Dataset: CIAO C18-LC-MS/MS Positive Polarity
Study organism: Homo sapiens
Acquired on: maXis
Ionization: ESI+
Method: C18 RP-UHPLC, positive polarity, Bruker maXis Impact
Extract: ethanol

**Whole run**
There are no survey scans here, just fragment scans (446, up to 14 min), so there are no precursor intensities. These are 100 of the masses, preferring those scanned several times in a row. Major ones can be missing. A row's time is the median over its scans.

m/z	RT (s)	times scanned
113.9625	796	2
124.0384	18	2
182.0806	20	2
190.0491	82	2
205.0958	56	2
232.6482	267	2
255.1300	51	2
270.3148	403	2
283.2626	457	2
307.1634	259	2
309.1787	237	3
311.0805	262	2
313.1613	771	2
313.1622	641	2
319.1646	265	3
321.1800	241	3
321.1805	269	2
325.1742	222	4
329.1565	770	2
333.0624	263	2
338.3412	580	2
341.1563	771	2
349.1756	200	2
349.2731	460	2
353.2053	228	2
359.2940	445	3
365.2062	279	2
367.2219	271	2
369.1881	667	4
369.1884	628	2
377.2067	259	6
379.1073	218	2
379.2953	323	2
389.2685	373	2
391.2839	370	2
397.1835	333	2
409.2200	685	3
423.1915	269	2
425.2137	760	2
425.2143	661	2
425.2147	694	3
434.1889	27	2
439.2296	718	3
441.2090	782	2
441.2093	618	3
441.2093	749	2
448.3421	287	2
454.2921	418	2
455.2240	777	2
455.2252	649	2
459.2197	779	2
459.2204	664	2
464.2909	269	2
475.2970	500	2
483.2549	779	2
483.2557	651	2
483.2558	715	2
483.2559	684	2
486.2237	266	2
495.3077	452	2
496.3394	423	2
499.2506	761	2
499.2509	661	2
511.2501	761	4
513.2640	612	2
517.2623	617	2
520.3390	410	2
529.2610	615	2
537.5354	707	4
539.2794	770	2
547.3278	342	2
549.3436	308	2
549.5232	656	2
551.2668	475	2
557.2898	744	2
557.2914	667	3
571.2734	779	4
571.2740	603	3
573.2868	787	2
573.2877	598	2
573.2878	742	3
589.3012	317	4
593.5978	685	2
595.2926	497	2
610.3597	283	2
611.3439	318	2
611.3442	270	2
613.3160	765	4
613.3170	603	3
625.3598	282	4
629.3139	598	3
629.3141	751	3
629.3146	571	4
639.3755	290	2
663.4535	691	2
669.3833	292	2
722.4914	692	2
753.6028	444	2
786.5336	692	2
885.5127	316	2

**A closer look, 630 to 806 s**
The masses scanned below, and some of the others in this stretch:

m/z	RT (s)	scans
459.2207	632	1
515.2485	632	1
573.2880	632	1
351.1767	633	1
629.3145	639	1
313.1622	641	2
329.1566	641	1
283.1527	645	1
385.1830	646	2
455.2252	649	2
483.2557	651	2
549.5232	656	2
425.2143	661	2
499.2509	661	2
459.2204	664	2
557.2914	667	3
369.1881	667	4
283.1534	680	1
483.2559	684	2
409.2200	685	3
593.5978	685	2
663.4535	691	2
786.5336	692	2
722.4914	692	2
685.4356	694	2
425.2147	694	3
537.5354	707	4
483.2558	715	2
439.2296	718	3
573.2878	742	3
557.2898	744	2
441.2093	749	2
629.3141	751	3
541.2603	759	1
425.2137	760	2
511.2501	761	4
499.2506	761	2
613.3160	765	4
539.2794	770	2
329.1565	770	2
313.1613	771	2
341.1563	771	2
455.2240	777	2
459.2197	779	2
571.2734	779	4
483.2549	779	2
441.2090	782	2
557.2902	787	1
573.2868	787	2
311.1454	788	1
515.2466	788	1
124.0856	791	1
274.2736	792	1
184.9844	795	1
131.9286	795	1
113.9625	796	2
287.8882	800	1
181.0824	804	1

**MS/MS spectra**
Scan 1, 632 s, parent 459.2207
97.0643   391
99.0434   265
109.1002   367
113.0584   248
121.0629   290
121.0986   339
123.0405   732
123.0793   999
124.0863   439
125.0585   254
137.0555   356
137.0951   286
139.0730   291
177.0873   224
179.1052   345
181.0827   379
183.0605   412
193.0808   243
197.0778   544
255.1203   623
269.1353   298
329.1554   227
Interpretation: Low-mass fragments fit 137.0951 C9H13O+, 109.1002 C8H13+, 99.0434 C5H7O2+, 97.0643 C6H9O+.

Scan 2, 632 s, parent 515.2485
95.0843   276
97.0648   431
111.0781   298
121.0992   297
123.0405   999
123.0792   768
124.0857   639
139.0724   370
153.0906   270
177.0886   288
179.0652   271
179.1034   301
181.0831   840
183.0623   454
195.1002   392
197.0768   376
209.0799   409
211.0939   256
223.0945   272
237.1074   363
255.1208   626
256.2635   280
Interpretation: Low-mass fragments fit 153.0906 C9H13O2+, 124.0857 C6H10N3+, 97.0648 C6H9O+, 95.0843 C7H11+.

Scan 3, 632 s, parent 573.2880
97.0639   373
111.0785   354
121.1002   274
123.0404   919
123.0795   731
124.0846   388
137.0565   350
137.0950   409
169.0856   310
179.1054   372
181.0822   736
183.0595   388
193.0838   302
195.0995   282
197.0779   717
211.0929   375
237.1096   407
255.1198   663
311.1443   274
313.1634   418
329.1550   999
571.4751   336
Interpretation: Low-mass fragments fit 137.0950 C9H13O+, 121.1002 C9H13+, 97.0639 C6H9O+.

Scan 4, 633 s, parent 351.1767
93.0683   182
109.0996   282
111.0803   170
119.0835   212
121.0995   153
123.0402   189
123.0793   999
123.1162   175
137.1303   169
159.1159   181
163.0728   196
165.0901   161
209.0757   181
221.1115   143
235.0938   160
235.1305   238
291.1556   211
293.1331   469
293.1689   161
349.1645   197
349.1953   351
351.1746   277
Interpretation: Ion formula probably C17H28NaO6+. This scan alone may not settle the call.
Peak assignments:
93.0683 C7H9+
109.0996 C8H13+
111.0803 C7H11O+
121.0995 C9H13+
123.1162 C9H15+
159.1159 C12H15+
165.0901 C10H13O2+
235.1305 C14H19O3+
291.1556 C15H24NaO4+ (C2H4O2 lost)
293.1331 C14H22NaO5+ (C3H6O lost)
293.1689 C15H26NaO4+ (C2H2O2 lost)
351.1746 precursor

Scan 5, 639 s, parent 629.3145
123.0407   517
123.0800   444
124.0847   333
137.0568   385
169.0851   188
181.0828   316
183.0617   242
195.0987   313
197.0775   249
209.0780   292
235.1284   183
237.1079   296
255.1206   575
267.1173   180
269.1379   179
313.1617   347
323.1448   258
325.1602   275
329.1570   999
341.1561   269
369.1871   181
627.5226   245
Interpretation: Tentative formulas, best first: C29H50NaO13+ 0.14. Low-mass fragments fit 169.0851 C9H13O3+.

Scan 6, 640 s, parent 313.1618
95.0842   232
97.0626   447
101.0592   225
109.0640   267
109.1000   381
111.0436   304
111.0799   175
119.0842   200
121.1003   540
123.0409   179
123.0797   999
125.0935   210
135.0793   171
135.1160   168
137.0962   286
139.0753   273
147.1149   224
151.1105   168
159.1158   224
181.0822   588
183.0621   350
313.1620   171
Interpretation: Ion formula probably C14H26NaO6+. This spectrum alone may not be enough to confirm it.
Peak assignments:
95.0842 C7H11+
97.0626 C4H10NaO+
101.0592 C5H9O2+
109.0640 C7H9O+
109.1000 C8H13+
111.0436 C6H7O2+
111.0799 C7H11O+
119.0842 C9H11+
121.1003 C9H13+
125.0935 C6H14NaO+
135.0793 C9H11O+
135.1160 C10H15+
139.0753 C8H11O2+
147.1149 C11H15+
151.1105 C10H15O+
159.1158 C12H15+
313.1620 precursor

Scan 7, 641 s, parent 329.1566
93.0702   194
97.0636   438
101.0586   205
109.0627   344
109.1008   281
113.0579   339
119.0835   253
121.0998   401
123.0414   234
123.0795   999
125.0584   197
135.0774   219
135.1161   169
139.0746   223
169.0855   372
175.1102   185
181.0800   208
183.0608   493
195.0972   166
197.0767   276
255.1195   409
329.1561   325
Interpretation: Low-mass fragments fit 135.1161 C10H15+, 121.0998 C9H13+, 109.1008 C8H13+.

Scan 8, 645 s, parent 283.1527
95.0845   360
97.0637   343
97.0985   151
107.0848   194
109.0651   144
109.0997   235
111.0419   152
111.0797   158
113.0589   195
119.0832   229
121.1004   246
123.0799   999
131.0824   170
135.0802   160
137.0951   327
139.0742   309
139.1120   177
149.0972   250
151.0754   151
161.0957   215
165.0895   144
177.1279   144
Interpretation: Likely artemisinin, CC1CCC2C(C)C(=O)OC3OC4(C)CCC1C32OO4 (C15H22O5, [M+H]+).
Peak assignments:
95.0845 C7H11+
97.0637 C6H9O+
107.0848 C8H11+
109.0997 C8H13+
111.0797 C7H11O+
113.0589 C6H9O2+
121.1004 C9H13+
135.0802 C9H11O+
137.0951 C9H13O+
139.0742 C8H11O2+
161.0957 C11H13O+
165.0895 C10H13O2+
Chance of each structure for C15H22O5 [M+H]+:
artemisinin, CC1CCC2C(C)C(=O)OC3OC4(C)CCC1C32OO4 0.71
CC1CCC2CC(=O)OC3(C)OC4(C)CCC1C23OO4 0.05
CC1CCC23OOC(C)(O2)C2OC3(C1)C(C)C(=O)C2C 0.04
CC1COC2OC3(C)CCC4C(C)C(=O)CC1C24OO3 0.03
something else 0.17

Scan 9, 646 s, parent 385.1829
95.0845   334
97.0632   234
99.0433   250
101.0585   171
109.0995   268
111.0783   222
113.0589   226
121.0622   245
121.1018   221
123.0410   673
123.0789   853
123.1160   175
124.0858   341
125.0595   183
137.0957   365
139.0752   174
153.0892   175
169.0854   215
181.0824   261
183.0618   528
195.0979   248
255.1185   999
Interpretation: Tentative formulas, best first: C15H25N6O6+ 0.13. Low-mass fragments fit 169.0854 C9H13O3+, 137.0957 C9H13O+, 125.0595 C7H9O2+, 124.0858 C6H10N3+, 123.1160 C9H15+, 113.0589 C6H9O2+, 99.0433 C5H7O2+, 95.0845 C7H11+.

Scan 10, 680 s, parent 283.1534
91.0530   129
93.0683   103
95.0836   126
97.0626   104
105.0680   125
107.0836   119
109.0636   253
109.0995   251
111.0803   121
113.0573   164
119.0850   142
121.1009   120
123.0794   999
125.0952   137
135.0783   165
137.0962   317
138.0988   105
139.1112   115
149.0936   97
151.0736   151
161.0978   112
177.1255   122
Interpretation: Likely artemisinin, CC1CCC2C(C)C(=O)OC3OC4(C)CCC1C32OO4 (C15H22O5, [M+H]+).
Peak assignments:
91.0530 C7H7+
93.0683 C7H9+
109.0636 C7H9O+
109.0995 C8H13+
111.0803 C7H11O+
119.0850 C9H11+
121.1009 C9H13+
125.0952 C8H13O+
139.1112 C9H15O+
151.0736 C9H11O2+
177.1255 C12H17O+
Chance of each structure for C15H22O5 [M+H]+:
artemisinin, CC1CCC2C(C)C(=O)OC3OC4(C)CCC1C32OO4 0.70
CC1CCC2CC(=O)OC3(C)OC4(C)CCC1C23OO4 0.05
CC1CCC23OOC(C)(O2)C2OC3(C1)C(C)C(=O)C2C 0.04
CC1COC2OC3(C)CCC4C(C)C(=O)CC1C24OO3 0.03
something else 0.18

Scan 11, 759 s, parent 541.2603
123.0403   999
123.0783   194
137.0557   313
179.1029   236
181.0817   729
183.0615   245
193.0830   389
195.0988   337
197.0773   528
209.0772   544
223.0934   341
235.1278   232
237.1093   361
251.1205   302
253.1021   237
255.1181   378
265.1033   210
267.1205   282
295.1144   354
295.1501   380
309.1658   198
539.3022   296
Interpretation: No annotation.

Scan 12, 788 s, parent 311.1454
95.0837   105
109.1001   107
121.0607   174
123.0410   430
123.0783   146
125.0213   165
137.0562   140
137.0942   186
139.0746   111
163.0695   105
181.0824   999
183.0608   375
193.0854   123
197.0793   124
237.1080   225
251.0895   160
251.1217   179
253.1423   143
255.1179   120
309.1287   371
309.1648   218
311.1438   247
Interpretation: Ion formula probably C14H24NaO6+. This spectrum alone may not be enough to confirm it.
Peak assignments:
109.1001 C8H13+
121.0607 C6H10NaO+
137.0942 C9H13O+
139.0746 C8H11O2+
193.0854 C11H13O3+
253.1423 C14H21O4+
311.1438 precursor

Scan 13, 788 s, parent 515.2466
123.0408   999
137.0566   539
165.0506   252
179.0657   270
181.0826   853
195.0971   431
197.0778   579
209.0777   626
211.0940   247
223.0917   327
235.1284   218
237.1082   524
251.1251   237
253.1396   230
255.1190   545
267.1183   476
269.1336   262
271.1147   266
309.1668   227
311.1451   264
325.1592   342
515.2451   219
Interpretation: Ion formula probably C21H35N6O9+. This spectrum alone may not be enough to confirm it.
Peak assignments:
235.1284 C10H15N6O+
251.1251 C14H19O4+
253.1396 C10H17N6O2+
267.1183 C10H15N6O3+
271.1147 C13H19O6+
309.1668 C17H25O5+
515.2451 precursor

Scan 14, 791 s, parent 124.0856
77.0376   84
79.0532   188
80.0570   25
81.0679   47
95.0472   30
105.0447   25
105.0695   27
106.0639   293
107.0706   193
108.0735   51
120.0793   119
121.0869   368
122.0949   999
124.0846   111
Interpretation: Low-mass fragments fit 79.0532 C6H7+, 77.0376 C6H5+.

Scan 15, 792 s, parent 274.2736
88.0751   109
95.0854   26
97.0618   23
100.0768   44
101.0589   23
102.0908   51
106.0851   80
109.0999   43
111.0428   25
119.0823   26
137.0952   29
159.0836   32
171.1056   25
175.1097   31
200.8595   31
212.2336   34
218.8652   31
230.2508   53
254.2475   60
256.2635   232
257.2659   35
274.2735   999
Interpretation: Likely formula C16H35NO2 ([M+H]+, ion C16H36NO2+).

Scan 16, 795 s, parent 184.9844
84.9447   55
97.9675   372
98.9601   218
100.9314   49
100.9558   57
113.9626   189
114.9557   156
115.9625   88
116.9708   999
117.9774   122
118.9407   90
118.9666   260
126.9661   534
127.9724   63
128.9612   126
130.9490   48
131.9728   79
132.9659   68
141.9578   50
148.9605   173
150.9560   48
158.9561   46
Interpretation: Reads as inorganic or metal-containing ion.

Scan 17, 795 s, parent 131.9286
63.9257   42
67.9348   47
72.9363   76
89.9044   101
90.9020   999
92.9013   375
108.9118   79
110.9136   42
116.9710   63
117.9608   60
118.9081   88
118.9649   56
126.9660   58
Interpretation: Reads as inorganic or metal-containing ion.

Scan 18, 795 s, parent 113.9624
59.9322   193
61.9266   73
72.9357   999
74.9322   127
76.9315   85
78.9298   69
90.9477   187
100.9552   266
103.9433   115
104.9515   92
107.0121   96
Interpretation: Reads as inorganic or metal-containing ion.

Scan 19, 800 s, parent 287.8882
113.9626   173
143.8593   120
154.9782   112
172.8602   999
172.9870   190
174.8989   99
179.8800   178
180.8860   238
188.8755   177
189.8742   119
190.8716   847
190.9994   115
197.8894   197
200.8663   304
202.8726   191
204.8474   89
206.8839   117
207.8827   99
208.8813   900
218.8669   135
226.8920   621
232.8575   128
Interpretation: Reads as inorganic or metal-containing ion.

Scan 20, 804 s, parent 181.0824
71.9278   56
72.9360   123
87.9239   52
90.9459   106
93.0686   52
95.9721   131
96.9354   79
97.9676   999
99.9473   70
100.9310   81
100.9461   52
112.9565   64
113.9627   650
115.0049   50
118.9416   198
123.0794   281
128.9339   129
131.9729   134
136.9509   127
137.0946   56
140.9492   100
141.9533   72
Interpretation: Reads as inorganic or metal-containing ion.

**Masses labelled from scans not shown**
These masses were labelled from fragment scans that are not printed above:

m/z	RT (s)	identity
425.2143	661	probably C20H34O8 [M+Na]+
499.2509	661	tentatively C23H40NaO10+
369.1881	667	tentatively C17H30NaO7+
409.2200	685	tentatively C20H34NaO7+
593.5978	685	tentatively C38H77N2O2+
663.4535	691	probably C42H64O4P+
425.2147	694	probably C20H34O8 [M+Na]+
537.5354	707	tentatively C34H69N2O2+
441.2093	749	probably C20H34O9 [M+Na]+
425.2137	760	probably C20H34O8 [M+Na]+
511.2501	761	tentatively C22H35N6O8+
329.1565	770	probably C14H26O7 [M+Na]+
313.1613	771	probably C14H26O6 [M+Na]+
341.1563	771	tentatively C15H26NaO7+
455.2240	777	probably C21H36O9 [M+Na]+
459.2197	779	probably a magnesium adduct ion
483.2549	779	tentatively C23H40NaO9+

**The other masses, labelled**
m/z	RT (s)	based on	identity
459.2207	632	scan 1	unknown
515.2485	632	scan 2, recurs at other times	unknown (perhaps background, or a peak's tail)
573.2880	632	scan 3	unknown
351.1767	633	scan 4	tentatively C17H28NaO6+
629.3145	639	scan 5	unknown
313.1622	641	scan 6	tentatively C14H26NaO6+
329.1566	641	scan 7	unknown
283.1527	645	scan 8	likely artemisinin, C15H22O5 [M+H]+
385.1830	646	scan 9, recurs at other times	unknown (perhaps background, or a peak's tail)
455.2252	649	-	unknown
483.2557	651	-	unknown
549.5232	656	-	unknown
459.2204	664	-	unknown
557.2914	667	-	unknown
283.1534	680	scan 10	likely artemisinin, C15H22O5 [M+H]+
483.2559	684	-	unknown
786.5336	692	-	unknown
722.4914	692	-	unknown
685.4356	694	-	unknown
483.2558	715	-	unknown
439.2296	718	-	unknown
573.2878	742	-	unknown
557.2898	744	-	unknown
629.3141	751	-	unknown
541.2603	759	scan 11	unknown
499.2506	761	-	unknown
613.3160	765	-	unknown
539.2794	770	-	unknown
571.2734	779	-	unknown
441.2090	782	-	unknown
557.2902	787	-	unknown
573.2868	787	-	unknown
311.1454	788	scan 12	tentatively C14H24NaO6+
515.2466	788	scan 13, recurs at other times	tentatively C21H35N6O9+ (perhaps background, or a peak's tail)
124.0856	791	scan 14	unknown
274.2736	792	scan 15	probably C16H35NO2 [M+H]+
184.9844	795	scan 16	probably an inorganic or metal-containing ion
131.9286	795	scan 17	probably an inorganic or metal-containing ion
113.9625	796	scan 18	probably an inorganic or metal-containing ion
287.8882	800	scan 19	probably an inorganic or metal-containing ion
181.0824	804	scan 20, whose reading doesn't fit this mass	unknown